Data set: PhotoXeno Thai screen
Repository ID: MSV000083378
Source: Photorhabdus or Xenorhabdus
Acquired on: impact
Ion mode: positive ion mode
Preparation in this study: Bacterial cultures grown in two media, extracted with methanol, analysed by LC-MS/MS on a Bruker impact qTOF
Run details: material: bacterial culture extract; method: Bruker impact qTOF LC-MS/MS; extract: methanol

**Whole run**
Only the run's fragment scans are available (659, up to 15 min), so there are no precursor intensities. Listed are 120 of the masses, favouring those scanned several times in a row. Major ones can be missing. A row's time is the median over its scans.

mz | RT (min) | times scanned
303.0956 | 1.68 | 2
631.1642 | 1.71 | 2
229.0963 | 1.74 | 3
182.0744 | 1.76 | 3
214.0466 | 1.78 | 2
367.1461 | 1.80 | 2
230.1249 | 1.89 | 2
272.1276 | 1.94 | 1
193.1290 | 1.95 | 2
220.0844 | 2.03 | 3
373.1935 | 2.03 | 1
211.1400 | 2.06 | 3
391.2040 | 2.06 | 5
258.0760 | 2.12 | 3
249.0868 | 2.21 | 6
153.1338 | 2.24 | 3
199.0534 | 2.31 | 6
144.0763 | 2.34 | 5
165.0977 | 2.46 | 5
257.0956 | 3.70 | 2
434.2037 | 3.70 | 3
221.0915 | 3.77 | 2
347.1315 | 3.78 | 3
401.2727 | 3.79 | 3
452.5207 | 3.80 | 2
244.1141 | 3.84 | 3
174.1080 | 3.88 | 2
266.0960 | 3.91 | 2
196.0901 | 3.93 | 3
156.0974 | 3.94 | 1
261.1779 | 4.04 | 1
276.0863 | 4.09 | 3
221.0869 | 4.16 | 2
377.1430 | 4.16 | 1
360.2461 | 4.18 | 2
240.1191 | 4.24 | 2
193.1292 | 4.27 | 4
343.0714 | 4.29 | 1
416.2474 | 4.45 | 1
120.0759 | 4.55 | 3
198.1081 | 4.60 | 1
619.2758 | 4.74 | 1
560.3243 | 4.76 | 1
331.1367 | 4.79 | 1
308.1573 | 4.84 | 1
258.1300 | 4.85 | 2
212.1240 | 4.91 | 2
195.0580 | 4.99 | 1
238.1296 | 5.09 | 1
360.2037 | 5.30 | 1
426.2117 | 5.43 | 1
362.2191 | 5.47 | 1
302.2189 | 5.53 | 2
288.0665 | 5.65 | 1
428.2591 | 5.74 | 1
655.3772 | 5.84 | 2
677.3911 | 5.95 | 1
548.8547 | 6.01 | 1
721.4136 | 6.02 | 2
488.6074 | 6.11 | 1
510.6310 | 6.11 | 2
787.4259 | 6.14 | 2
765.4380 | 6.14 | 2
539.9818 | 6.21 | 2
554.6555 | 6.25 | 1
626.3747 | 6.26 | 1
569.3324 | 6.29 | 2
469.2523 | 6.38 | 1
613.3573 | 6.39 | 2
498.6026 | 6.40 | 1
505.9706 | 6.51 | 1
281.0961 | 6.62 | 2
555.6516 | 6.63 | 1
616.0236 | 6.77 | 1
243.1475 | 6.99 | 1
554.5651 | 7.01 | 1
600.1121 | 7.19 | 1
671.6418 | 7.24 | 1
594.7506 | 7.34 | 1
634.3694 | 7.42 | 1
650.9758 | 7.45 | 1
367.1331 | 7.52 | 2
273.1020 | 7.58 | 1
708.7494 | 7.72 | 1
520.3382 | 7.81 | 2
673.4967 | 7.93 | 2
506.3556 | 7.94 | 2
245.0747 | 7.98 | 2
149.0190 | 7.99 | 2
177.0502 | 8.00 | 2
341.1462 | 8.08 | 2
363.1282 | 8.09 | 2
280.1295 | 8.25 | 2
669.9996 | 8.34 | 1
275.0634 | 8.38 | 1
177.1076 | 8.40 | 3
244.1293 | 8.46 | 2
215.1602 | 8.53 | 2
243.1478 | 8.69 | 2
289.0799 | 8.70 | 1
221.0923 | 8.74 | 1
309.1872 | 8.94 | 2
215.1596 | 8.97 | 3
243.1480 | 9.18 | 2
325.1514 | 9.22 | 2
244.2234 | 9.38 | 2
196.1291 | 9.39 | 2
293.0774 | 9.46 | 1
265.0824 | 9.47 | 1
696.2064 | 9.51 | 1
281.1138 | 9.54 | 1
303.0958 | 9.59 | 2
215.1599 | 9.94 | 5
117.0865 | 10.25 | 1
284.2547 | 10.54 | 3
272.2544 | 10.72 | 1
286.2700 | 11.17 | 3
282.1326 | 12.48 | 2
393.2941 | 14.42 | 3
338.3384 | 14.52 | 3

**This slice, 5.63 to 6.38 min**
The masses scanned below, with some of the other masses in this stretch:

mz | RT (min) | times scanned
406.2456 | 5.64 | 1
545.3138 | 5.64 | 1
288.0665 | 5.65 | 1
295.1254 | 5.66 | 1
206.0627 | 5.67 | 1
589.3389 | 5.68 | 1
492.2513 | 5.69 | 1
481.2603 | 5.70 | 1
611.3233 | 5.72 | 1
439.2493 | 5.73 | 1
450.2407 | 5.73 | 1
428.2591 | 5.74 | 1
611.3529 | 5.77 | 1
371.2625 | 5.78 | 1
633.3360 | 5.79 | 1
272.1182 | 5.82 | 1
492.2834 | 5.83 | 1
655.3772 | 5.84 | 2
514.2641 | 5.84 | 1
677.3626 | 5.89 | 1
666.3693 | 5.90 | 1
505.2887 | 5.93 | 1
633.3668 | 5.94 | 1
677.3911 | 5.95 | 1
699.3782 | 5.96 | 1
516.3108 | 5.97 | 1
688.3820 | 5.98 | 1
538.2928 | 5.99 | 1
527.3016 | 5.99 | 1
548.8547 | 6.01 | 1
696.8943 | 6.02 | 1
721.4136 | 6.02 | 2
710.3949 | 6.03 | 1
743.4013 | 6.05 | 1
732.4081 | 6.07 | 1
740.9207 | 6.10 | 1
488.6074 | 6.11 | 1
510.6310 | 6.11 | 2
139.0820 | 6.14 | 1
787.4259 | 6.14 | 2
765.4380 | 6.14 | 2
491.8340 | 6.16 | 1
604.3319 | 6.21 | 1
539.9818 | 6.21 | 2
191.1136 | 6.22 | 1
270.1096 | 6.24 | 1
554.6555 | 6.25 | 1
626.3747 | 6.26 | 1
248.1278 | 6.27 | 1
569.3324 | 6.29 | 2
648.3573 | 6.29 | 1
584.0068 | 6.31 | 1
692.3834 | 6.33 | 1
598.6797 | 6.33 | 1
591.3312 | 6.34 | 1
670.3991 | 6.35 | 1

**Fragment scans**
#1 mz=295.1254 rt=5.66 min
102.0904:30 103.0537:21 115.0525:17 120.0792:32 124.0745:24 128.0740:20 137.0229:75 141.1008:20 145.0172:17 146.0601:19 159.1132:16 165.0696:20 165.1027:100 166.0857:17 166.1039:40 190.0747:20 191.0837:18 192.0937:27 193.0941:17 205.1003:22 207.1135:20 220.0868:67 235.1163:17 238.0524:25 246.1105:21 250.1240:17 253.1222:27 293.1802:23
Losses from the precursor: C5H7NO3 to 166.0857.

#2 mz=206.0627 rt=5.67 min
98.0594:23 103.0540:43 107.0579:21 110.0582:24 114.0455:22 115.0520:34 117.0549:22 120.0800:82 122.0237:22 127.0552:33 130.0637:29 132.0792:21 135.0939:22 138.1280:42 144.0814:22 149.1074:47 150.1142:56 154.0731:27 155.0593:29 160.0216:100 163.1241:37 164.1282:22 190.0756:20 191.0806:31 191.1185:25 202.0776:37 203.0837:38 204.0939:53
Losses from the precursor: C2H6O to 160.0216.

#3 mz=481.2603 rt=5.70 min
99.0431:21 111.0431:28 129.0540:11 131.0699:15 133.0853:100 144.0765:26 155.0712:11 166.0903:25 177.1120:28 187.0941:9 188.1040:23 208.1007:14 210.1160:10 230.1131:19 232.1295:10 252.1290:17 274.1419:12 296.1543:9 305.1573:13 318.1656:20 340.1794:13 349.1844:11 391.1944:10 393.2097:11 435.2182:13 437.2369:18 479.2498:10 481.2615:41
[M+Na]+ of C20H42O11; best candidate, uncertain: decaethylene glycol, OCCOCCOCCOCCOCCOCCOCCOCCOCCOCCO. This scan alone may not settle the call. Estimated probability 0.61.
Peak assignments:
  m/z 99.0431 C5H7O2+
  m/z 111.0431 C6H7O2+
  m/z 129.0540 C6H9O3+
  m/z 155.0712 C8H11O3+
  m/z 305.1573 C12H26NaO7+
  m/z 349.1844 C14H30NaO8+
  m/z 435.2182 C18H36NaO10+ loss of C2H6O
  m/z 481.2615 C20H42NaO11+ (precursor)
Possible structures for C20H42O11 [M+Na]+ (probability):
  decaethylene glycol, OCCOCCOCCOCCOCCOCCOCCOCCOCCOCCO (0.61)
  none of these (0.39)

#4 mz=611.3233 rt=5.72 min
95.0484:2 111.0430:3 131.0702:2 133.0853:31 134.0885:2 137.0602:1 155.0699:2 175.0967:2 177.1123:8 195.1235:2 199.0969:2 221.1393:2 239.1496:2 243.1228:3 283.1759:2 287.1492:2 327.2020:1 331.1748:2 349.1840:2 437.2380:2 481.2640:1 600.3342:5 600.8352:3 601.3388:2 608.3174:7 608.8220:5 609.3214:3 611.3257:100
Ranked ion formulas (unconfirmed): C28H51O14+ 0.15.

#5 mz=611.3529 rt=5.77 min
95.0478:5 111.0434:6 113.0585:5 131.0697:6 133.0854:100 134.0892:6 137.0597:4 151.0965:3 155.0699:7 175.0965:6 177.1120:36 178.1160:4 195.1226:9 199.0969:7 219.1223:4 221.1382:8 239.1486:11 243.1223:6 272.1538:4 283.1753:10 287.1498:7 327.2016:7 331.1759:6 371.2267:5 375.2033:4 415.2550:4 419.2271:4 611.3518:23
Ranked ion formulas (unconfirmed): C36H51O8+ 0.30.

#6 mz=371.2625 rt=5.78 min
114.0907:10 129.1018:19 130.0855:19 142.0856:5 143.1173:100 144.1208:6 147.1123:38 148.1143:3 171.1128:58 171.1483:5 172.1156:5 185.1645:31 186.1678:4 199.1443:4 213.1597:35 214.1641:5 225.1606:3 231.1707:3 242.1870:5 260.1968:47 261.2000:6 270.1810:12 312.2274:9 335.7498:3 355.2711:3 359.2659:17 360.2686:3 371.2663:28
Tentative composition C23H35N2O2+. This scan alone may not settle the call. Estimated probability 0.54.
Peak assignments:
  m/z 114.0907 C6H12NO+
  m/z 129.1018 C6H13N2O+
  m/z 130.0855 C6H12NO2+
  m/z 142.0856 C7H12NO2+
  m/z 143.1173 C7H15N2O+
  m/z 147.1123 C6H15N2O2+
  m/z 171.1128 C8H15N2O2+
  m/z 171.1483 C9H19N2O+
  m/z 185.1645 C10H21N2O+
  m/z 213.1597 C11H21N2O2+
  m/z 242.1870 C17H24N+
  m/z 260.1968 C17H26NO+
  m/z 270.1810 C18H24NO+
  m/z 312.2274 C21H30NO+ loss of C2H5NO
  m/z 371.2663 C23H35N2O2+ (precursor)

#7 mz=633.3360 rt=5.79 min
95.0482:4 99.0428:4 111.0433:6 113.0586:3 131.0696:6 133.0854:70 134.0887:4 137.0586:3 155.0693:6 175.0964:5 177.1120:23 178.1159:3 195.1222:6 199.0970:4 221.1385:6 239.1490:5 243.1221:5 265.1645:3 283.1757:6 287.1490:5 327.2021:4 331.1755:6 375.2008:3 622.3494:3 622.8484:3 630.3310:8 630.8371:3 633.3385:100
Ranked ion formulas (unconfirmed): C38H49O8+ 0.21.

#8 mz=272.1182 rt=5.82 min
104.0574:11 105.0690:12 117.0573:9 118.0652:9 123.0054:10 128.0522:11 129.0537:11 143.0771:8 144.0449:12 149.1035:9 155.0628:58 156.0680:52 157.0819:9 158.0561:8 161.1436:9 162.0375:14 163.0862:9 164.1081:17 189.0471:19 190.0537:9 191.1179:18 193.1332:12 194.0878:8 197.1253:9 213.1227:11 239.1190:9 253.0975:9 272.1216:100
Losses from the precursor: C5H7NO3 to 143.0771.

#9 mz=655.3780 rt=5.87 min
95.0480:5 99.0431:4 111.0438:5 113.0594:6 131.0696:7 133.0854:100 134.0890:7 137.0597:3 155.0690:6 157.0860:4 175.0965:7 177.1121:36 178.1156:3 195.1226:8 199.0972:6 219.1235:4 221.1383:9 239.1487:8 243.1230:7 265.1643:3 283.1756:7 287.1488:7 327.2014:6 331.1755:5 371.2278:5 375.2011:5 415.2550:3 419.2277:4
Ranked ion formulas (unconfirmed): C38H55O9+ 0.26.

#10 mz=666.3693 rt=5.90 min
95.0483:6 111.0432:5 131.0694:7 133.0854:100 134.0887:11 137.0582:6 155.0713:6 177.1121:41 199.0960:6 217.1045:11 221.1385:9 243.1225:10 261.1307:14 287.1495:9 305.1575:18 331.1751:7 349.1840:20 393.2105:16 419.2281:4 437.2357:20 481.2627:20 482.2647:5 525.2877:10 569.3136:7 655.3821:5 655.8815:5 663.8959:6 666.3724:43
Ranked ion formulas (unconfirmed): C31H56NO14+ 0.13.

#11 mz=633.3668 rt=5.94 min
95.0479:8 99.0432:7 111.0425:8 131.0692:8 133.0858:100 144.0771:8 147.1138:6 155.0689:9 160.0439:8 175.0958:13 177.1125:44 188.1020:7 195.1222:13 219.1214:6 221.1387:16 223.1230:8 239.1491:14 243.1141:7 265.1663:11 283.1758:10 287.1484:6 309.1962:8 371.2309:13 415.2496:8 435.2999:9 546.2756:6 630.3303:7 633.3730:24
Likely formula C28H56O15 ([M+H]+, ion C28H57O15+). Estimated probability 0.75.
Peak assignments:
  m/z 95.0479 C6H7O+
  m/z 99.0432 C5H7O2+
  m/z 111.0425 C6H7O2+
  m/z 155.0689 C8H11O3+
  m/z 175.0958 C8H15O4+
  m/z 195.1222 C8H19O5+
  m/z 219.1214 C10H19O5+
  m/z 239.1491 C10H23O6+
  m/z 243.1141 C19H15+
  m/z 283.1758 C12H27O7+
  m/z 287.1484 C14H23O6+
  m/z 415.2496 C18H39O10+
  m/z 633.3730 C28H57O15+ (precursor)
Possible structures for C28H56O15 [M+H]+ (probability):
  COC(=O)CCOCCOCCOCCOCCOCCOCCOCCOCCOCCOCCOCCOCCO (0.44)
  CC(=O)OCCOCCOCCOCCOCCOCCOCCOCCOCCOCCOCCOCCOCCO (0.11)
  none of these (0.45)

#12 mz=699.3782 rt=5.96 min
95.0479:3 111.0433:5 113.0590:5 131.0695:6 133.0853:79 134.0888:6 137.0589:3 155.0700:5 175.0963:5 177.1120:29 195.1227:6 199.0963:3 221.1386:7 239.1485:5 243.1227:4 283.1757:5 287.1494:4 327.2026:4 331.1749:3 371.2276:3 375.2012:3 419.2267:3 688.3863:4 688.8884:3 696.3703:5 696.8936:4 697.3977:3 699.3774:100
Ranked ion formulas (unconfirmed): C32H59O16+ 0.29.

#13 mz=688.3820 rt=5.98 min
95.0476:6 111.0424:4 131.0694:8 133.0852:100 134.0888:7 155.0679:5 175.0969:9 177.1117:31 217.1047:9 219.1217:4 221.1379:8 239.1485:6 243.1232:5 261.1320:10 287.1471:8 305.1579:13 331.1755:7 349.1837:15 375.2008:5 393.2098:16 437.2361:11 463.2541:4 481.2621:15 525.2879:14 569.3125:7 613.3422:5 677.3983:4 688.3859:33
Ranked ion formulas (unconfirmed): C41H54NO8+ 0.14; C34H58NO13+ 0.08.

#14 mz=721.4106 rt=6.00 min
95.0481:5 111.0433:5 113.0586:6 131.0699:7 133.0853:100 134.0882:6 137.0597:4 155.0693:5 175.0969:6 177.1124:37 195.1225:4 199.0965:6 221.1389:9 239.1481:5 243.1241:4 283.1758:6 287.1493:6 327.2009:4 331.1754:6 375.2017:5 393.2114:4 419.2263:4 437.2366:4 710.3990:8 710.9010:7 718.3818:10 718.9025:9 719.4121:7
Ranked ion formulas (unconfirmed): C32H66O15P+ 0.24; C39H61O12+ 0.11.

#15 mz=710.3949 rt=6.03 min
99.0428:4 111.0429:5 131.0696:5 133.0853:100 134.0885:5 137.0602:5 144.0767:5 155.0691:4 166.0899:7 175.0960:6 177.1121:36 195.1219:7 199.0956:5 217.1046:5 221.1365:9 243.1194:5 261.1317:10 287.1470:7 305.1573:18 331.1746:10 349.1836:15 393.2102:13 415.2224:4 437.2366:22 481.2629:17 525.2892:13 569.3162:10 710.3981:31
Ranked ion formulas (unconfirmed): C33H60NO15+ 0.14.

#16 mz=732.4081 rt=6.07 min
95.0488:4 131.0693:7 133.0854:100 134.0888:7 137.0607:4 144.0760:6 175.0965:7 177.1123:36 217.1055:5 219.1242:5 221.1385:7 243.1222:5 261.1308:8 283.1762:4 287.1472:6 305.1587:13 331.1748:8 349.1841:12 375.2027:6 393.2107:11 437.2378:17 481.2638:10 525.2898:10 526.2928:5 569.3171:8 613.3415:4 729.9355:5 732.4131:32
Ranked ion formulas (unconfirmed): C36H62NO14+ 0.15; C43H58NO9+ 0.12.

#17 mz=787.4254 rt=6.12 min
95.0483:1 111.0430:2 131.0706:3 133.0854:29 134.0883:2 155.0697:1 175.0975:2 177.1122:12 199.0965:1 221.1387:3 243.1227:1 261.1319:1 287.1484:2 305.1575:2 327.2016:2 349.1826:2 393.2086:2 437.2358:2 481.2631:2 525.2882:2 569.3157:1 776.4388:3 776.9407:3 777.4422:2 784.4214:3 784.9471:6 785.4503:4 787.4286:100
Tentative composition C36H67O18+. Estimated probability 0.77.
Peak assignments:
  m/z 95.0483 C6H7O+
  m/z 111.0430 C6H7O2+
  m/z 155.0697 C8H11O3+
  m/z 175.0975 C8H15O4+
  m/z 199.0965 C10H15O4+
  m/z 243.1227 C12H19O5+
  m/z 261.1319 C12H21O6+
  m/z 287.1484 C14H23O6+
  m/z 305.1575 C14H25O7+
  m/z 327.2016 C14H31O8+
  m/z 349.1826 C16H29O8+
  m/z 393.2086 C18H33O9+
  m/z 437.2358 C20H37O10+
  m/z 481.2631 C22H41O11+
  m/z 525.2882 C24H45O12+
  m/z 569.3157 C26H49O13+
  m/z 787.4286 C36H67O18+ (precursor)

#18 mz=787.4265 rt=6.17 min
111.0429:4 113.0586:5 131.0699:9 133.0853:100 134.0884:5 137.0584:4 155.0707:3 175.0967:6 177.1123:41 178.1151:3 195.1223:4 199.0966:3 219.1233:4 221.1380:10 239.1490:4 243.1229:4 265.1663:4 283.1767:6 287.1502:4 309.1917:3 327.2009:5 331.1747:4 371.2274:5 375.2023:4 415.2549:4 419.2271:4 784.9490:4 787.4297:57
Tentative composition C36H67O18+. Estimated probability 0.77.
Peak assignments:
  m/z 113.0586 C6H9O2+
  m/z 175.0967 C8H15O4+
  m/z 219.1233 C10H19O5+
  m/z 239.1490 C10H23O6+
  m/z 243.1229 C12H19O5+
  m/z 283.1767 C12H27O7+
  m/z 327.2009 C14H31O8+
  m/z 371.2274 C16H35O9+
  m/z 375.2023 C18H31O8+
  m/z 415.2549 C18H39O10+
  m/z 787.4297 C36H67O18+ (precursor)

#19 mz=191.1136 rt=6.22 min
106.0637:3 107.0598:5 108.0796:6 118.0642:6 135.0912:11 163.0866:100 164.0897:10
Likely formula C11H14N2O ([M+H]+, ion C11H15N2O+). Estimated probability 0.74.
Peak assignments:
  m/z 107.0598 C6H7N2+ loss of C5H8O
  m/z 108.0796 C7H10N+ loss of C4H5NO
  m/z 118.0642 C8H8N+ loss of C3H7NO
  m/z 135.0912 C8H11N2+ loss of C3H4O
  m/z 163.0866 C9H11N2O+ loss of C2H4

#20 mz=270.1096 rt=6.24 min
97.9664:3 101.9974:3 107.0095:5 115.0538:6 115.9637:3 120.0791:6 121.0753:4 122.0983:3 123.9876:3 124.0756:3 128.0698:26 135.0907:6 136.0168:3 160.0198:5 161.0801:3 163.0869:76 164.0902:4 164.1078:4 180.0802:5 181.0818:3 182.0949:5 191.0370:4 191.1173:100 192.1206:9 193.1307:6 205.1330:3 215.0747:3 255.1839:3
Not annotated.

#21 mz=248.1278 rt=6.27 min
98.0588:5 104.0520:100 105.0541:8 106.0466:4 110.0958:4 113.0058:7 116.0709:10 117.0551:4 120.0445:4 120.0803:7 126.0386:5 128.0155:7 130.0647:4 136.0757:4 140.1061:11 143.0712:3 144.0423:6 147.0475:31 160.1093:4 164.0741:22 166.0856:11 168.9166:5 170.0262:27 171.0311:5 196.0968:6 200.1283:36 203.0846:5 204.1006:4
Tentative composition C14H18NO3+. Much of the strong signal is not assigned to this ion.

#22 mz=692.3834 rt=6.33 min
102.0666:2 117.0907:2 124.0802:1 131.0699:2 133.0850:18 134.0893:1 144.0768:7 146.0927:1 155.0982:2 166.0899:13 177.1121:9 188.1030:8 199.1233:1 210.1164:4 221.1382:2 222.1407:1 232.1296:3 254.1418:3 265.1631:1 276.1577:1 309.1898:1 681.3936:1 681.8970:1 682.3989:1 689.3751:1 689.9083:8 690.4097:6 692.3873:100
Tentative composition C33H58NO14+. This scan alone may not settle the call. Estimated probability 0.77.
Peak assignments:
  m/z 117.0907 C6H13O2+
  m/z 265.1631 C12H25O6+
  m/z 276.1577 C16H22NO3+
  m/z 309.1898 C14H29O7+
  m/z 692.3873 C33H58NO14+ (precursor)

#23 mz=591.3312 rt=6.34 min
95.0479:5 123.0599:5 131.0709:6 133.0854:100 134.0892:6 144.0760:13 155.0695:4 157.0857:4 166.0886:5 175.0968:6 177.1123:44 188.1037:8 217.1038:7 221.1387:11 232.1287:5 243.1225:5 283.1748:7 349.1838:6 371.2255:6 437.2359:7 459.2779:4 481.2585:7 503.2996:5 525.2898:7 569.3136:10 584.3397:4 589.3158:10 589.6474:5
Ranked ion formulas (unconfirmed): C29H51O12+ 0.15.

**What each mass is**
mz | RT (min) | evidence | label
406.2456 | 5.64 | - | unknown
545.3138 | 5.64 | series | likely a PEG-type polymer or detergent, in a series with steps of C2H4O
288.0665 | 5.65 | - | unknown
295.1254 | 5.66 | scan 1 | unknown
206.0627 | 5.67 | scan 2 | unknown
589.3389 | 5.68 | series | likely a PEG-type polymer or detergent, in a series with steps of C2H4O
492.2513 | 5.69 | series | likely a PEG-type polymer or detergent, in a series with steps of C2H4O
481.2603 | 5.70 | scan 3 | tentatively decaethylene glycol, C20H42O11 [M+Na]+, usually a lab contaminant
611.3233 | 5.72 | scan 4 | unknown
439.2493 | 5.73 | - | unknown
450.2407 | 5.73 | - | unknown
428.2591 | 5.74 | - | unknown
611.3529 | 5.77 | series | likely a PEG-type polymer or detergent, in a series with steps of C2H4O
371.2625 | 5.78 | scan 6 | tentatively C23H35N2O2+
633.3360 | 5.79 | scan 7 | unknown
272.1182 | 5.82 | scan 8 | unknown
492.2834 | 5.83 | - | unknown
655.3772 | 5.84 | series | likely a PEG-type polymer or detergent, in a series with steps of C2H4O
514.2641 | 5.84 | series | likely a PEG-type polymer or detergent, in a series with steps of C2H4O
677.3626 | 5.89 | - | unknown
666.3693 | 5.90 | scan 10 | unknown
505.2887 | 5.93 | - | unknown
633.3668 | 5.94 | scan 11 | probably C28H56O15 [M+H]+, in a PEG-type series, so probably a contaminant
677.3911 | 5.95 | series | likely a PEG-type polymer or detergent, in a series with steps of C2H4O
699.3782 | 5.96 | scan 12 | unknown
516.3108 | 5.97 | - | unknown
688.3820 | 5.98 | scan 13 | unknown
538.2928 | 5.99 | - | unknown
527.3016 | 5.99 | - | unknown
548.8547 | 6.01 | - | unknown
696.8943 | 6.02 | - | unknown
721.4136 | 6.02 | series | likely a PEG-type polymer or detergent, in a series with steps of C2H4O
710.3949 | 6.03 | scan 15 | unknown
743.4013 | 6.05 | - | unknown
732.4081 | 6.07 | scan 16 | unknown
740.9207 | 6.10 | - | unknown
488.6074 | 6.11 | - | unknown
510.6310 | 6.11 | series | likely a PEG-type polymer or detergent, in a series with steps of C2H4O
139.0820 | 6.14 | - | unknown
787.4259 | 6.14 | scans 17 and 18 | tentatively C36H67O18+
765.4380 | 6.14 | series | likely a PEG-type polymer or detergent, in a series with steps of C2H4O
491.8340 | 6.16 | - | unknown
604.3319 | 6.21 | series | likely a PEG-type polymer or detergent, in a series with steps of C2H4O
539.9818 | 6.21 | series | likely a PEG-type polymer or detergent, in a series with steps of C2H4O
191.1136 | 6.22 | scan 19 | probably C11H14N2O [M+H]+
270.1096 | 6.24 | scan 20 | unknown
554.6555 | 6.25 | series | likely a PEG-type polymer or detergent, in a series with steps of C2H4O
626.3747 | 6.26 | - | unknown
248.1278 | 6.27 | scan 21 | tentatively C14H18NO3+ (the spectrum may be mixed)
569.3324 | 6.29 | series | likely a PEG-type polymer or detergent, in a series with steps of C2H4O
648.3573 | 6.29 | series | likely a PEG-type polymer or detergent, in a series with steps of C2H4O
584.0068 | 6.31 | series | likely a PEG-type polymer or detergent, in a series with steps of C2H4O
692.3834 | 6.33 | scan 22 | tentatively C33H58NO14+, in a PEG-type series, so probably a contaminant
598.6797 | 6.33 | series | likely a PEG-type polymer or detergent, in a series with steps of C2H4O
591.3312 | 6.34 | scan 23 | unknown
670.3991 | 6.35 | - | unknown